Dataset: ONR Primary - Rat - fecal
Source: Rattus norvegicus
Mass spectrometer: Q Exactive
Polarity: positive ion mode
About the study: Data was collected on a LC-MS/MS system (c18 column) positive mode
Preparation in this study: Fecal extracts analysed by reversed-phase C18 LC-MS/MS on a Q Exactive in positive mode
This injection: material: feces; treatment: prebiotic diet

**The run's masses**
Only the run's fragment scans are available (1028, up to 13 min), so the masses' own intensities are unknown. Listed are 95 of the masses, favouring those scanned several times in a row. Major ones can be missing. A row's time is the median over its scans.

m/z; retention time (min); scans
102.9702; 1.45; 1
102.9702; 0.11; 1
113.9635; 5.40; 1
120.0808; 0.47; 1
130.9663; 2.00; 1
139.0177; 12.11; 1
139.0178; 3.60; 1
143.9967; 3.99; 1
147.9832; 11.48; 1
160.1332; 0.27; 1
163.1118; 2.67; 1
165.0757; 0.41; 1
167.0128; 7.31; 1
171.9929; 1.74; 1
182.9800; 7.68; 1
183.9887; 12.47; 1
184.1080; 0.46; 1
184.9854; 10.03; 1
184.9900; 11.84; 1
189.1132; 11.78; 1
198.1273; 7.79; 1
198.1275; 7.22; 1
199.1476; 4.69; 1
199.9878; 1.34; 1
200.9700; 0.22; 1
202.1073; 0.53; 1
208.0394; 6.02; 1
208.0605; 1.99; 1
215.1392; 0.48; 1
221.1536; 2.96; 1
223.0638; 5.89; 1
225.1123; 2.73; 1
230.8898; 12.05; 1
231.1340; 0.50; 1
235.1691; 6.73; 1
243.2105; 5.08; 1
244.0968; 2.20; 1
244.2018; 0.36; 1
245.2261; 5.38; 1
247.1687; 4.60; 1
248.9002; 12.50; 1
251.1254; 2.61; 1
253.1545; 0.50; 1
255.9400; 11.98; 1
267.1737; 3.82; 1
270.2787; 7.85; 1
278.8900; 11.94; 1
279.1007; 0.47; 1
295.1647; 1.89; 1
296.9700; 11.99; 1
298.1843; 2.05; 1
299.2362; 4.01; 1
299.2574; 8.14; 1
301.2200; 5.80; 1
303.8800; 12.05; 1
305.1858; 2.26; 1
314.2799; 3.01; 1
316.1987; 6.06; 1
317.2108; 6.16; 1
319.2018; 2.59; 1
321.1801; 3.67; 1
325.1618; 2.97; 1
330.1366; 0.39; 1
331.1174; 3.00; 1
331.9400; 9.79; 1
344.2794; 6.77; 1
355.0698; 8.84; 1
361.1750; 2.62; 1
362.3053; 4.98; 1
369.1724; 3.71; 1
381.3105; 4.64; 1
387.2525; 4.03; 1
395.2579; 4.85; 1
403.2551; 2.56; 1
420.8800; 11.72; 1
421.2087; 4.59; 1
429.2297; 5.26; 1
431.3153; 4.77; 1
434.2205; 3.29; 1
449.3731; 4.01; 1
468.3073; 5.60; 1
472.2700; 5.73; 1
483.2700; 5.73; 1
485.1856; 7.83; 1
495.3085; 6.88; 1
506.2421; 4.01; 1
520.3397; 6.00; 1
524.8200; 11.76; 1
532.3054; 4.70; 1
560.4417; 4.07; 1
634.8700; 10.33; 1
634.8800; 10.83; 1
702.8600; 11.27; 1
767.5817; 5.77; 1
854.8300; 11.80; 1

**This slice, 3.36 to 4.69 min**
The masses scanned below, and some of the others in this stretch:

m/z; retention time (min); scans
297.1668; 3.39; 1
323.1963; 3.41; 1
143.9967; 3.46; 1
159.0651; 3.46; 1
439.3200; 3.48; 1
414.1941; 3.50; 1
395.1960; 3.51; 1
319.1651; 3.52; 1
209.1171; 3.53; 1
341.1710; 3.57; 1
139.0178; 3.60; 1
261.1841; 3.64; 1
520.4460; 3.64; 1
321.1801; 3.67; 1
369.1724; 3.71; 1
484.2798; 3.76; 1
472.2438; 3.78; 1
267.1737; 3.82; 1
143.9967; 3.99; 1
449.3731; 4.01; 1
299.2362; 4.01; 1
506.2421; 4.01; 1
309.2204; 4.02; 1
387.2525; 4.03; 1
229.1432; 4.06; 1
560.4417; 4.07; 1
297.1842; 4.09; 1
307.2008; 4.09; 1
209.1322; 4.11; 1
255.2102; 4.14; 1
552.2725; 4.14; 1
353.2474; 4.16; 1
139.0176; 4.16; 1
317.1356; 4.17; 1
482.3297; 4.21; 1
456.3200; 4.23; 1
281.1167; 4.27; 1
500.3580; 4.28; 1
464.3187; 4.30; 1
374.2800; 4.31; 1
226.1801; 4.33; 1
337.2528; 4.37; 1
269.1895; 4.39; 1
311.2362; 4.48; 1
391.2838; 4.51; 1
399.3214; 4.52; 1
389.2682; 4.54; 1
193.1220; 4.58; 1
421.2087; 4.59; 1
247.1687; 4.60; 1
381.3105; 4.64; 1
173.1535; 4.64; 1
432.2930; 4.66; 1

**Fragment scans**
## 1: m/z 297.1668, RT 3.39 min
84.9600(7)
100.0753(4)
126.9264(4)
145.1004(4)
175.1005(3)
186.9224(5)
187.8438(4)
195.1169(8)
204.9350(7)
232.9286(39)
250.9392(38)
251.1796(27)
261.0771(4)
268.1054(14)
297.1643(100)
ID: Reads as inorganic or metal-containing ion. A better scan would help confirm this. (p = 0.78)

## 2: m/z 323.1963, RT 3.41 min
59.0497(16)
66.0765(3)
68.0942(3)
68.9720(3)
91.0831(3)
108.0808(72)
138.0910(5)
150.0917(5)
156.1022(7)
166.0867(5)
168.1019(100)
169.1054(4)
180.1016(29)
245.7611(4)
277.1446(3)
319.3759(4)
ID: Tentative composition C17H27N2O4+. (p = 0.64).
Annotated peaks:
  m/z 180.1016 C10H14NO2+
  m/z 168.1019 C9H14NO2+
  m/z 166.0867 C9H12NO2+
  m/z 156.1022 C8H14NO2+
  m/z 150.0917 C9H12NO+
  m/z 138.0910 C8H12NO+
  m/z 108.0808 C7H10N+
  m/z 59.0497 C3H7O+

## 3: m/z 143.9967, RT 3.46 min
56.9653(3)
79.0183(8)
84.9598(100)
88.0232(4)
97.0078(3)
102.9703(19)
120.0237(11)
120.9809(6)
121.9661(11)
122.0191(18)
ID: Reads as inorganic or metal-containing ion. (p = 0.80)

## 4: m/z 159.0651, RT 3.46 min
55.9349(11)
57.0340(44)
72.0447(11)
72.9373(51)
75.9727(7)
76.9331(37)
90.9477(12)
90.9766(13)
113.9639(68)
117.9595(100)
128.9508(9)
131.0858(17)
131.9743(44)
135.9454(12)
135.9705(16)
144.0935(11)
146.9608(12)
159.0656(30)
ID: Tentative composition C7H11O4+. A better scan would help confirm this. Much of the strong signal is not assigned to this ion.

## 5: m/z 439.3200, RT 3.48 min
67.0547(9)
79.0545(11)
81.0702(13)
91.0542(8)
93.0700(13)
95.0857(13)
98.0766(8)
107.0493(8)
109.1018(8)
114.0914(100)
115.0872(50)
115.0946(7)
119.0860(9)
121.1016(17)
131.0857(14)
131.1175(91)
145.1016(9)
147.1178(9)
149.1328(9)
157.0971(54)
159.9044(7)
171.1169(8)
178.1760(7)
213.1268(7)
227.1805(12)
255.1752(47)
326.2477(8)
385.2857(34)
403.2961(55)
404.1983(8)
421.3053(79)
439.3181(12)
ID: Composition C29H43O3+; not identified further. A better scan would help confirm this.

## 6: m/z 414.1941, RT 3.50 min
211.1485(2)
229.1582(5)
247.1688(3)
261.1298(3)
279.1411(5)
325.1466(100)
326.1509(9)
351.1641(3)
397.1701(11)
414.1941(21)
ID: Formula candidates: C20H32NO6S+, score 0.76. If C20H32NO6S+: assigned product ions: 397.1701 C20H29O6S+, 325.1466 C17H25O4S+, 279.1411 C16H23O2S+, 229.1582 C16H21O+.

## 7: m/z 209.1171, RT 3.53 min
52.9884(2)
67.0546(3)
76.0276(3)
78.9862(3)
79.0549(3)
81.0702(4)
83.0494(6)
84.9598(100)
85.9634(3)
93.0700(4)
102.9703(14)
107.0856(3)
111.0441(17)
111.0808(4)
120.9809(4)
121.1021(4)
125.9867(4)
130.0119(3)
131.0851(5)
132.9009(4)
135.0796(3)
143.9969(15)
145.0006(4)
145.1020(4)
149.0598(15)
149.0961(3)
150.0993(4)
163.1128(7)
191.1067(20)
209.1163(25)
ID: Composition C12H17O3+; not identified further. Much of the strong signal is not assigned to this ion.

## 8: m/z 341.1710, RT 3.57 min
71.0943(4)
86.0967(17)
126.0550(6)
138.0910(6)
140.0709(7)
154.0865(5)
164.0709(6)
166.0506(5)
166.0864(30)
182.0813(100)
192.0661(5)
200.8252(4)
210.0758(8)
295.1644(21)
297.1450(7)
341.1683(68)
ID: Formula candidates: C16H25N2O6+, score 0.88. The first would be C16H24N2O6 as [M+H]+. If C16H25N2O6+: fragments: 297.1450 C14H21N2O5+, 295.1644 C15H23N2O4+, 210.0758 C10H12NO4+, 192.0661 C10H10NO3+, 182.0813 C9H12NO3+, 166.0864 C9H12NO2+, 166.0506 C8H8NO3+, 164.0709 C9H10NO2+, 154.0865 C8H12NO2+, 140.0709 C7H10NO2+, 138.0910 C8H12NO+, 126.0550 C6H8NO2+, 86.0967 C5H12N+.

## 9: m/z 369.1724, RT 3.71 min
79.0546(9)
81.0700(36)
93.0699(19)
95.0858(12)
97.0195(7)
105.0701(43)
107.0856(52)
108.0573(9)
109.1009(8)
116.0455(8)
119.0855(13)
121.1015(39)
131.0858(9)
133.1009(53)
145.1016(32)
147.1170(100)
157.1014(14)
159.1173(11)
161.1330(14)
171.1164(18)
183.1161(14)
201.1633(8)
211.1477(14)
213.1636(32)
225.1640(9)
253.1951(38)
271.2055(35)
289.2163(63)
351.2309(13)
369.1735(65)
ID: Tentatively dehydroepiandrosterone sulfate, CC12CCC3C(CC=C4CC(OS(=O)(=O)O)CCC43C)C1CCC2=O (C19H28O5S, [M+H]+). (p = 0.60).
Structure candidates for C19H28O5S [M+H]+, most likely first:
  60% dehydroepiandrosterone sulfate, CC12CCC3C(CC=C4CC(OS(=O)(=O)O)CCC43C)C1CCC2=O
  9% testosterone sulfate, CC12CCC(=O)C=C1CCC1C2CCC2(C)C(OS(=O)(=O)O)CCC12
  8% CC12CCCCC1=CCC1C2CCC2(COS(=O)(=O)O)C(=O)CCC12
  23% none of these
Annotated peaks:
  m/z 369.1735 precursor
  m/z 289.2163 C19H29O2+
  m/z 271.2055 C19H27O+
  m/z 225.1640 C17H21+
  m/z 213.1636 C16H21+
  m/z 211.1477 C16H19+
  m/z 201.1633 C15H21+
  m/z 183.1161 C14H15+
  m/z 171.1164 C13H15+
  m/z 161.1330 C12H17+
  m/z 159.1173 C12H15+
  m/z 157.1014 C12H13+
  m/z 147.1170 C11H15+
  m/z 145.1016 C11H13+
  m/z 133.1009 C10H13+
  m/z 131.0858 C10H11+
  m/z 121.1015 C9H13+
  m/z 119.0855 C9H11+
  m/z 109.1009 C8H13+
  m/z 107.0856 C8H11+
  m/z 105.0701 C8H9+
  m/z 95.0858 C7H11+
  m/z 93.0699 C7H9+
  m/z 81.0700 C6H9+
  m/z 79.0546 C6H7+

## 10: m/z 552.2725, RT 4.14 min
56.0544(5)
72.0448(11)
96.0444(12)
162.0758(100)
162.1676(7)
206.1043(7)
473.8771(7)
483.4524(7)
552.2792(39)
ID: Fragments with one fitting formula: 96.0444 C5H6NO+, 72.0448 C3H6NO+.

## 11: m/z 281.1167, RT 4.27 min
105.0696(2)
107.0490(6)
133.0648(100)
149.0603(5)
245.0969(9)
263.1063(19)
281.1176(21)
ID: Composition C18H17O3+; not identified further. (p = 0.98). Class: Furanoid lignans.
Annotated peaks:
  m/z 281.1176 precursor
  m/z 263.1063 C18H15O2+
  m/z 245.0969 C18H13O+
  m/z 149.0603 C9H9O2+
  m/z 133.0648 C9H9O+
  m/z 107.0490 C7H7O+

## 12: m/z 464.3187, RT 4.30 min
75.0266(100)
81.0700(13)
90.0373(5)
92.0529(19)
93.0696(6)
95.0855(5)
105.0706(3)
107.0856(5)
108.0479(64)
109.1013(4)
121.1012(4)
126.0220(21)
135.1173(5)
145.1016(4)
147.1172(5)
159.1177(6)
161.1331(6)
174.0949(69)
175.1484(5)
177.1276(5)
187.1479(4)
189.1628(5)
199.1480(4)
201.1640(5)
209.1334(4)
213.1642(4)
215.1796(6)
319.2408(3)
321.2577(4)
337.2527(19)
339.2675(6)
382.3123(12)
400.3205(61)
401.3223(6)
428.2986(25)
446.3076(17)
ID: Tentative composition C27H46NO3S+. (p = 0.80).
Annotated peaks:
  m/z 446.3076 C27H44NO2S+
  m/z 428.2986 C27H42NOS+
  m/z 400.3205 C26H42NO2+
  m/z 382.3123 C26H40NO+
  m/z 339.2675 C24H35O+
  m/z 337.2527 C24H33O+
  m/z 215.1796 C16H23+
  m/z 201.1640 C15H21+
  m/z 177.1276 C12H17O+
  m/z 175.1484 C13H19+
  m/z 174.0949 C8H16NOS+
  m/z 161.1331 C12H17+
  m/z 159.1177 C12H15+
  m/z 147.1172 C11H15+
  m/z 145.1016 C11H13+
  m/z 135.1173 C10H15+
  m/z 126.0220 C2H8NO3S+
  m/z 108.0479 C3H10NOS+
  m/z 107.0856 C8H11+
  m/z 95.0855 C7H11+
  m/z 93.0696 C7H9+
  m/z 92.0529 C3H10NS+
  m/z 90.0373 C3H8NS+
  m/z 81.0700 C6H9+
  m/z 75.0266 C3H7S+

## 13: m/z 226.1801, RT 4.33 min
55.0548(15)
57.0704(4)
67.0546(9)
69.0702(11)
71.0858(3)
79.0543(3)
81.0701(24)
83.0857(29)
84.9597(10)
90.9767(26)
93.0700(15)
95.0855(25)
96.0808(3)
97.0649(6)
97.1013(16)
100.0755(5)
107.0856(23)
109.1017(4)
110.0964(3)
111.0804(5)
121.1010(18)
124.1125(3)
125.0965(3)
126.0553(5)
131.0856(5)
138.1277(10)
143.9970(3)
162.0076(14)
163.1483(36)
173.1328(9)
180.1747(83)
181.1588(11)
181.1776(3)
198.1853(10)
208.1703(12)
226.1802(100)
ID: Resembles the [M+H-H2O]+ spectrum of FA 13:1;O2 (m/z 227.1642); the precursor differs by +HN -O. 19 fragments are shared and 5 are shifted. That gives C13H24NO2+. Treat the relationship as a lead only.
Annotated peaks:
  m/z 226.1802 precursor
  m/z 181.1588 C12H21O+
  m/z 180.1747 C12H22N+
  m/z 163.1483 C12H19+
  m/z 138.1277 C9H16N+
  m/z 125.0965 C8H13O+
  m/z 124.1125 C8H14N+
  m/z 121.1010 C9H13+
  m/z 111.0804 C7H11O+
  m/z 110.0964 C7H12N+
  m/z 109.1017 C8H13+
  m/z 107.0856 C8H11+
  m/z 100.0755 C5H10NO+
  m/z 97.1013 C7H13+
  m/z 97.0649 C6H9O+
  m/z 96.0808 C6H10N+
  m/z 95.0855 C7H11+
  m/z 93.0700 C7H9+
  m/z 83.0857 C6H11+
  m/z 81.0701 C6H9+
  m/z 79.0543 C6H7+
  m/z 71.0858 C5H11+
  m/z 69.0702 C5H9+
  m/z 67.0546 C5H7+
  m/z 57.0704 C4H9+
  m/z 55.0548 C4H7+

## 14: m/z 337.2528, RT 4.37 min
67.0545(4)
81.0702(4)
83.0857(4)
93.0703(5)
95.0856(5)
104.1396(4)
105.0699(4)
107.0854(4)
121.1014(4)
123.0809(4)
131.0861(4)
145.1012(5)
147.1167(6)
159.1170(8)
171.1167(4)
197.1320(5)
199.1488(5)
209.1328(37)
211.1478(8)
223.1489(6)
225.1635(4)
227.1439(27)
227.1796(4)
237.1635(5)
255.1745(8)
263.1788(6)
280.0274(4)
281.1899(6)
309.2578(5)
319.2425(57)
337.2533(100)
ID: Tentative composition C24H33O+. (p = 0.84).
Annotated peaks:
  m/z 337.2533 precursor
  m/z 319.2425 C24H31+
  m/z 309.2578 C23H33+
  m/z 281.1899 C20H25O+
  m/z 263.1788 C20H23+
  m/z 255.1745 C18H23O+
  m/z 237.1635 C18H21+
  m/z 227.1796 C17H23+
  m/z 227.1439 C16H19O+
  m/z 225.1635 C17H21+
  m/z 223.1489 C17H19+
  m/z 211.1478 C16H19+
  m/z 209.1328 C16H17+
  m/z 199.1488 C15H19+
  m/z 197.1320 C15H17+
  m/z 171.1167 C13H15+
  m/z 159.1170 C12H15+
  m/z 147.1167 C11H15+
  m/z 145.1012 C11H13+
  m/z 131.0861 C10H11+
  m/z 123.0809 C8H11O+
  m/z 121.1014 C9H13+
  m/z 107.0854 C8H11+
  m/z 105.0699 C8H9+
  m/z 95.0856 C7H11+
  m/z 93.0703 C7H9+
  m/z 83.0857 C6H11+
  m/z 81.0702 C6H9+
  m/z 67.0545 C5H7+

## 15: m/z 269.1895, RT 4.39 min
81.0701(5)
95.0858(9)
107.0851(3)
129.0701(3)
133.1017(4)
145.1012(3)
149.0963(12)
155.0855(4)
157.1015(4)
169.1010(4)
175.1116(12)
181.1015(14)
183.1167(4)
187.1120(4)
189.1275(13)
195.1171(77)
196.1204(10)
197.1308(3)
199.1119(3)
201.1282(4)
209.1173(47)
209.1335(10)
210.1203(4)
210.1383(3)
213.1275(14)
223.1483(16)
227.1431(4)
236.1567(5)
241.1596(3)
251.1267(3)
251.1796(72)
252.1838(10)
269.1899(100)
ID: Composition C19H25O+; not identified further. (p = 1.00).
Annotated peaks:
  m/z 269.1899 precursor
  m/z 251.1796 C19H23+
  m/z 227.1431 C16H19O+
  m/z 223.1483 C17H19+
  m/z 213.1275 C15H17O+
  m/z 209.1335 C16H17+
  m/z 201.1282 C14H17O+
  m/z 195.1171 C15H15+
  m/z 189.1275 C13H17O+
  m/z 187.1120 C13H15O+
  m/z 183.1167 C14H15+
  m/z 181.1015 C14H13+
  m/z 175.1116 C12H15O+
  m/z 169.1010 C13H13+
  m/z 157.1015 C12H13+
  m/z 155.0855 C12H11+
  m/z 149.0963 C10H13O+
  m/z 145.1012 C11H13+
  m/z 133.1017 C10H13+
  m/z 107.0851 C8H11+
  m/z 95.0858 C7H11+
  m/z 81.0701 C6H9+

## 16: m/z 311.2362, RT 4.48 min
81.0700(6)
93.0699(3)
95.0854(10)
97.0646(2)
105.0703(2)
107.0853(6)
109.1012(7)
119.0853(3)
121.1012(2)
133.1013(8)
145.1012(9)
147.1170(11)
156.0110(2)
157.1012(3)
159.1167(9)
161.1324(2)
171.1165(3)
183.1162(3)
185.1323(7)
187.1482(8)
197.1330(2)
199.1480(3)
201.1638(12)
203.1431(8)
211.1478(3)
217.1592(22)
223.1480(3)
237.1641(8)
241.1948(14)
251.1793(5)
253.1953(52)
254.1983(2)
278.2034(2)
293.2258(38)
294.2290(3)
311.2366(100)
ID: Composition C22H31O+; not identified further. (p = 0.99).
Structure candidates for C22H32O2 [M+H-H2O]+, most likely first:
  30% CC(C=O)C1CCC2C3=CC=C4CC(O)CCC4(C)C3CCC21C
  3% CC#CC1(O)CCC2C3CCC4CC(=O)CCC4(C)C3CCC21C
  67% none of these
Annotated peaks:
  m/z 311.2366 precursor
  m/z 293.2258 C22H29+
  m/z 253.1953 C19H25+
  m/z 251.1793 C19H23+
  m/z 241.1948 C18H25+
  m/z 237.1641 C18H21+
  m/z 223.1480 C17H19+
  m/z 217.1592 C15H21O+
  m/z 211.1478 C16H19+
  m/z 203.1431 C14H19O+
  m/z 201.1638 C15H21+
  m/z 199.1480 C15H19+
  m/z 197.1330 C15H17+
  m/z 187.1482 C14H19+
  m/z 185.1323 C14H17+
  m/z 183.1162 C14H15+
  m/z 171.1165 C13H15+
  m/z 161.1324 C12H17+
  m/z 159.1167 C12H15+
  m/z 157.1012 C12H13+
  m/z 147.1170 C11H15+
  m/z 145.1012 C11H13+
  m/z 133.1013 C10H13+
  m/z 121.1012 C9H13+
  m/z 119.0853 C9H11+
  m/z 109.1012 C8H13+
  m/z 107.0853 C8H11+
  m/z 105.0703 C8H9+
  m/z 97.0646 C6H9O+
  m/z 95.0854 C7H11+
  m/z 93.0699 C7H9+
  m/z 81.0700 C6H9+

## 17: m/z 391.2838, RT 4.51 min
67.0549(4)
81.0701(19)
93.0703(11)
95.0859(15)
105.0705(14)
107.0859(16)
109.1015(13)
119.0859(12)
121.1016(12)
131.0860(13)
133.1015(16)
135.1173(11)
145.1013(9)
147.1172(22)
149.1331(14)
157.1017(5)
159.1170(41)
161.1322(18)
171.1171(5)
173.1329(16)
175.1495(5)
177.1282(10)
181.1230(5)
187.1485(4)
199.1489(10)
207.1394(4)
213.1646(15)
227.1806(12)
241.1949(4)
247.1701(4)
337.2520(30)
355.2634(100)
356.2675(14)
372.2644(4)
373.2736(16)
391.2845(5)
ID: C24H39O4+; most likely C24H38O4 as [M+H]+. No structure assigned. (p = 0.80). Class: Steroids and steroid derivatives.
Structure candidates, most likely first:
  16% CC(CCC(=O)O)C1CCC2C3CC(=O)C4CC(O)CCC4(C)C3CCC12C as [M+H]+
  6% 3beta,7beta-Dihydroxychol-5-en-24-oic Acid, CC(CCC(=O)O)C1CCC2C3C(O)C=C4CC(O)CCC4(C)C3CCC12C as [M+H]+
  4% Muricholic acid, CC(CCC(=O)O)C1CCC2C3C(O)C(O)C4CC(O)CCC4(C)C3CCC12C as [M+H-H2O]+
  4% 12alpha-hydroxy-3-oxo-5beta-cholan-24-oate, CC(CCC(=O)O)C1CCC2C3CCC4CC(=O)CCC4(C)C3CC(O)C12C as [M+H]+
  70% none of these
Annotated peaks:
  m/z 391.2845 precursor
  m/z 373.2736 C24H37O3+
  m/z 355.2634 C24H35O2+
  m/z 337.2520 C24H33O+
  m/z 241.1949 C18H25+
  m/z 227.1806 C17H23+
  m/z 213.1646 C16H21+
  m/z 199.1489 C15H19+
  m/z 181.1230 C11H17O2+
  m/z 177.1282 C12H17O+
  m/z 173.1329 C13H17+
  m/z 171.1171 C13H15+
  m/z 161.1322 C12H17+
  m/z 159.1170 C12H15+
  m/z 157.1017 C12H13+
  m/z 149.1331 C11H17+
  m/z 147.1172 C11H15+
  m/z 145.1013 C11H13+
  m/z 135.1173 C10H15+
  m/z 133.1015 C10H13+
  m/z 131.0860 C10H11+
  m/z 121.1016 C9H13+
  m/z 119.0859 C9H11+
  m/z 109.1015 C8H13+
  m/z 107.0859 C8H11+
  m/z 105.0705 C8H9+
  m/z 95.0859 C7H11+
  m/z 93.0703 C7H9+
  m/z 81.0701 C6H9+
  m/z 67.0549 C5H7+

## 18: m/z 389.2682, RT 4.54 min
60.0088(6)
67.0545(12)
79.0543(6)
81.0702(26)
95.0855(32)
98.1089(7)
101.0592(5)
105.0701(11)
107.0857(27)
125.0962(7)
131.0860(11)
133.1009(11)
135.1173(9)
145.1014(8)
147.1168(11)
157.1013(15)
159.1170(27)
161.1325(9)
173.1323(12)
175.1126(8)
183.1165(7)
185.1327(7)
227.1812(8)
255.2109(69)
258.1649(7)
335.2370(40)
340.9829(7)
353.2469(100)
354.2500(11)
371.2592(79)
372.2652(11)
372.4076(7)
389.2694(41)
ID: Composition C24H37O4+; not identified further. (p = 1.00). Class: Steroids and steroid derivatives.
Annotated peaks:
  m/z 389.2694 precursor
  m/z 371.2592 C24H35O3+
  m/z 353.2469 C24H33O2+
  m/z 335.2370 C24H31O+
  m/z 255.2109 C19H27+
  m/z 185.1327 C14H17+
  m/z 183.1165 C14H15+
  m/z 175.1126 C12H15O+
  m/z 173.1323 C13H17+
  m/z 161.1325 C12H17+
  m/z 159.1170 C12H15+
  m/z 157.1013 C12H13+
  m/z 147.1168 C11H15+
  m/z 145.1014 C11H13+
  m/z 135.1173 C10H15+
  m/z 133.1009 C10H13+
  m/z 131.0860 C10H11+
  m/z 125.0962 C8H13O+
  m/z 107.0857 C8H11+
  m/z 105.0701 C8H9+
  m/z 101.0592 C5H9O2+
  m/z 95.0855 C7H11+
  m/z 81.0702 C6H9+
  m/z 79.0543 C6H7+
  m/z 67.0545 C5H7+

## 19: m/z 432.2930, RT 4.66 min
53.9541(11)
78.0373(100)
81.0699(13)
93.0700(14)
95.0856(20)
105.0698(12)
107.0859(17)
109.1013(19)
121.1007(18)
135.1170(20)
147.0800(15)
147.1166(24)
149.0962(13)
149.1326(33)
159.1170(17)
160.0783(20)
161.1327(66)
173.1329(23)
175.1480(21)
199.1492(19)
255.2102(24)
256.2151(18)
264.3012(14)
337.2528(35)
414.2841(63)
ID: C26H42NO2S+; most likely C26H45NO4S as [M+H-2H2O]+. No structure assigned. (p = 0.81). Class: Steroids and steroid derivatives.
Structure candidates for C26H45NO4S [M+H-2H2O]+, most likely first:
  20% CC(CCC(=O)NCCS)C1CCC2C3C(O)C(O)C4CC(O)CCC4(C)C3CCC12C (in silico)
  80% none of these
Annotated peaks:
  m/z 414.2841 C26H40NOS+
  m/z 337.2528 C24H33O+
  m/z 255.2102 C19H27+
  m/z 199.1492 C15H19+
  m/z 175.1480 C13H19+
  m/z 173.1329 C13H17+
  m/z 161.1327 C12H17+
  m/z 160.0783 C7H14NOS+
  m/z 159.1170 C12H15+
  m/z 149.1326 C11H17+
  m/z 149.0962 C10H13O+
  m/z 147.1166 C11H15+
  m/z 147.0800 C10H11O+
  m/z 135.1170 C10H15+
  m/z 121.1007 C9H13+
  m/z 109.1013 C8H13+
  m/z 107.0859 C8H11+
  m/z 105.0698 C8H9+
  m/z 95.0856 C7H11+
  m/z 93.0700 C7H9+
  m/z 81.0699 C6H9+
  m/z 78.0373 C2H8NS+

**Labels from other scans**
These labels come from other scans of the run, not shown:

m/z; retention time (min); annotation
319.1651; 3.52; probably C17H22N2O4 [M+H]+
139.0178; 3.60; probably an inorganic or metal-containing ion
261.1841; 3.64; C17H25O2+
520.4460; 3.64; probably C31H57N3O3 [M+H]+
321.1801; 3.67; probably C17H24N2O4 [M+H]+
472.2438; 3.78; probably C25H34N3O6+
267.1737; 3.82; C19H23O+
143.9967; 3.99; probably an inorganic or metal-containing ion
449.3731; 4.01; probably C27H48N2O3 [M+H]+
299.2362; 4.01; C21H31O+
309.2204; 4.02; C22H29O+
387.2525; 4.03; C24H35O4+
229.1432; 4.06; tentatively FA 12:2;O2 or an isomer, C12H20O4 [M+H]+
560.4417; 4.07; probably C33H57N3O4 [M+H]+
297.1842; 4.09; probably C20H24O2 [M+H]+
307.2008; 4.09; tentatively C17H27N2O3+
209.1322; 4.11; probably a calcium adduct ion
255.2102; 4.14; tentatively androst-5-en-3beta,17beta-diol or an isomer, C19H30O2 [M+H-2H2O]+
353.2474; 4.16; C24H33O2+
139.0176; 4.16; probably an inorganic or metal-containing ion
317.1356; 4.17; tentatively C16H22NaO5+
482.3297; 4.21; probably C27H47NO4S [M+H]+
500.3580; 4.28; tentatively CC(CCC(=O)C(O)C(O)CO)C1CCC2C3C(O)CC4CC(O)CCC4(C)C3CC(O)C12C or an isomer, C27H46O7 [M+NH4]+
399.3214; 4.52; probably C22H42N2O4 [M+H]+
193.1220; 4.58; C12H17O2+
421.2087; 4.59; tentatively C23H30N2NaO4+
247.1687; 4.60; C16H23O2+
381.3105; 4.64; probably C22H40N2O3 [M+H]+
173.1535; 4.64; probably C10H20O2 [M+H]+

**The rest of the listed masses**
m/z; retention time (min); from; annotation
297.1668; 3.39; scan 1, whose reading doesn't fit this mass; unknown
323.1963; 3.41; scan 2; tentatively C17H27N2O4+
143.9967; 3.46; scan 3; probably an inorganic or metal-containing ion
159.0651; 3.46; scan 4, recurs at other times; tentatively C7H11O4+ (the spectrum may be mixed) (perhaps background, or a peak's tail)
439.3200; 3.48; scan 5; probably C29H43O3+
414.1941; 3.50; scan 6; unknown
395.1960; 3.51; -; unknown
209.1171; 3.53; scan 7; probably C12H17O3+ (the spectrum may be mixed)
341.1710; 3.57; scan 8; unknown
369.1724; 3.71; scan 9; tentatively dehydroepiandrosterone sulfate, C19H28O5S [M+H]+
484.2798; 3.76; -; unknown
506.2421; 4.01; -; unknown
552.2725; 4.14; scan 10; unknown
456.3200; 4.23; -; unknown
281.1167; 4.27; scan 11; C18H17O3+
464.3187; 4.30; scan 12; tentatively C27H46NO3S+
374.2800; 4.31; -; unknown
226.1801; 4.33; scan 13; C13H24NO2+
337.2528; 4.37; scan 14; tentatively C24H33O+
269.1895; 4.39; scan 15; C19H25O+
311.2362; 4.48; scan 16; C22H31O+
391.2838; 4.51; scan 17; probably C24H38O4 [M+H]+
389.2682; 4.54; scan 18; C24H37O4+
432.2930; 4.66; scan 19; probably C26H45NO4S [M+H-2H2O]+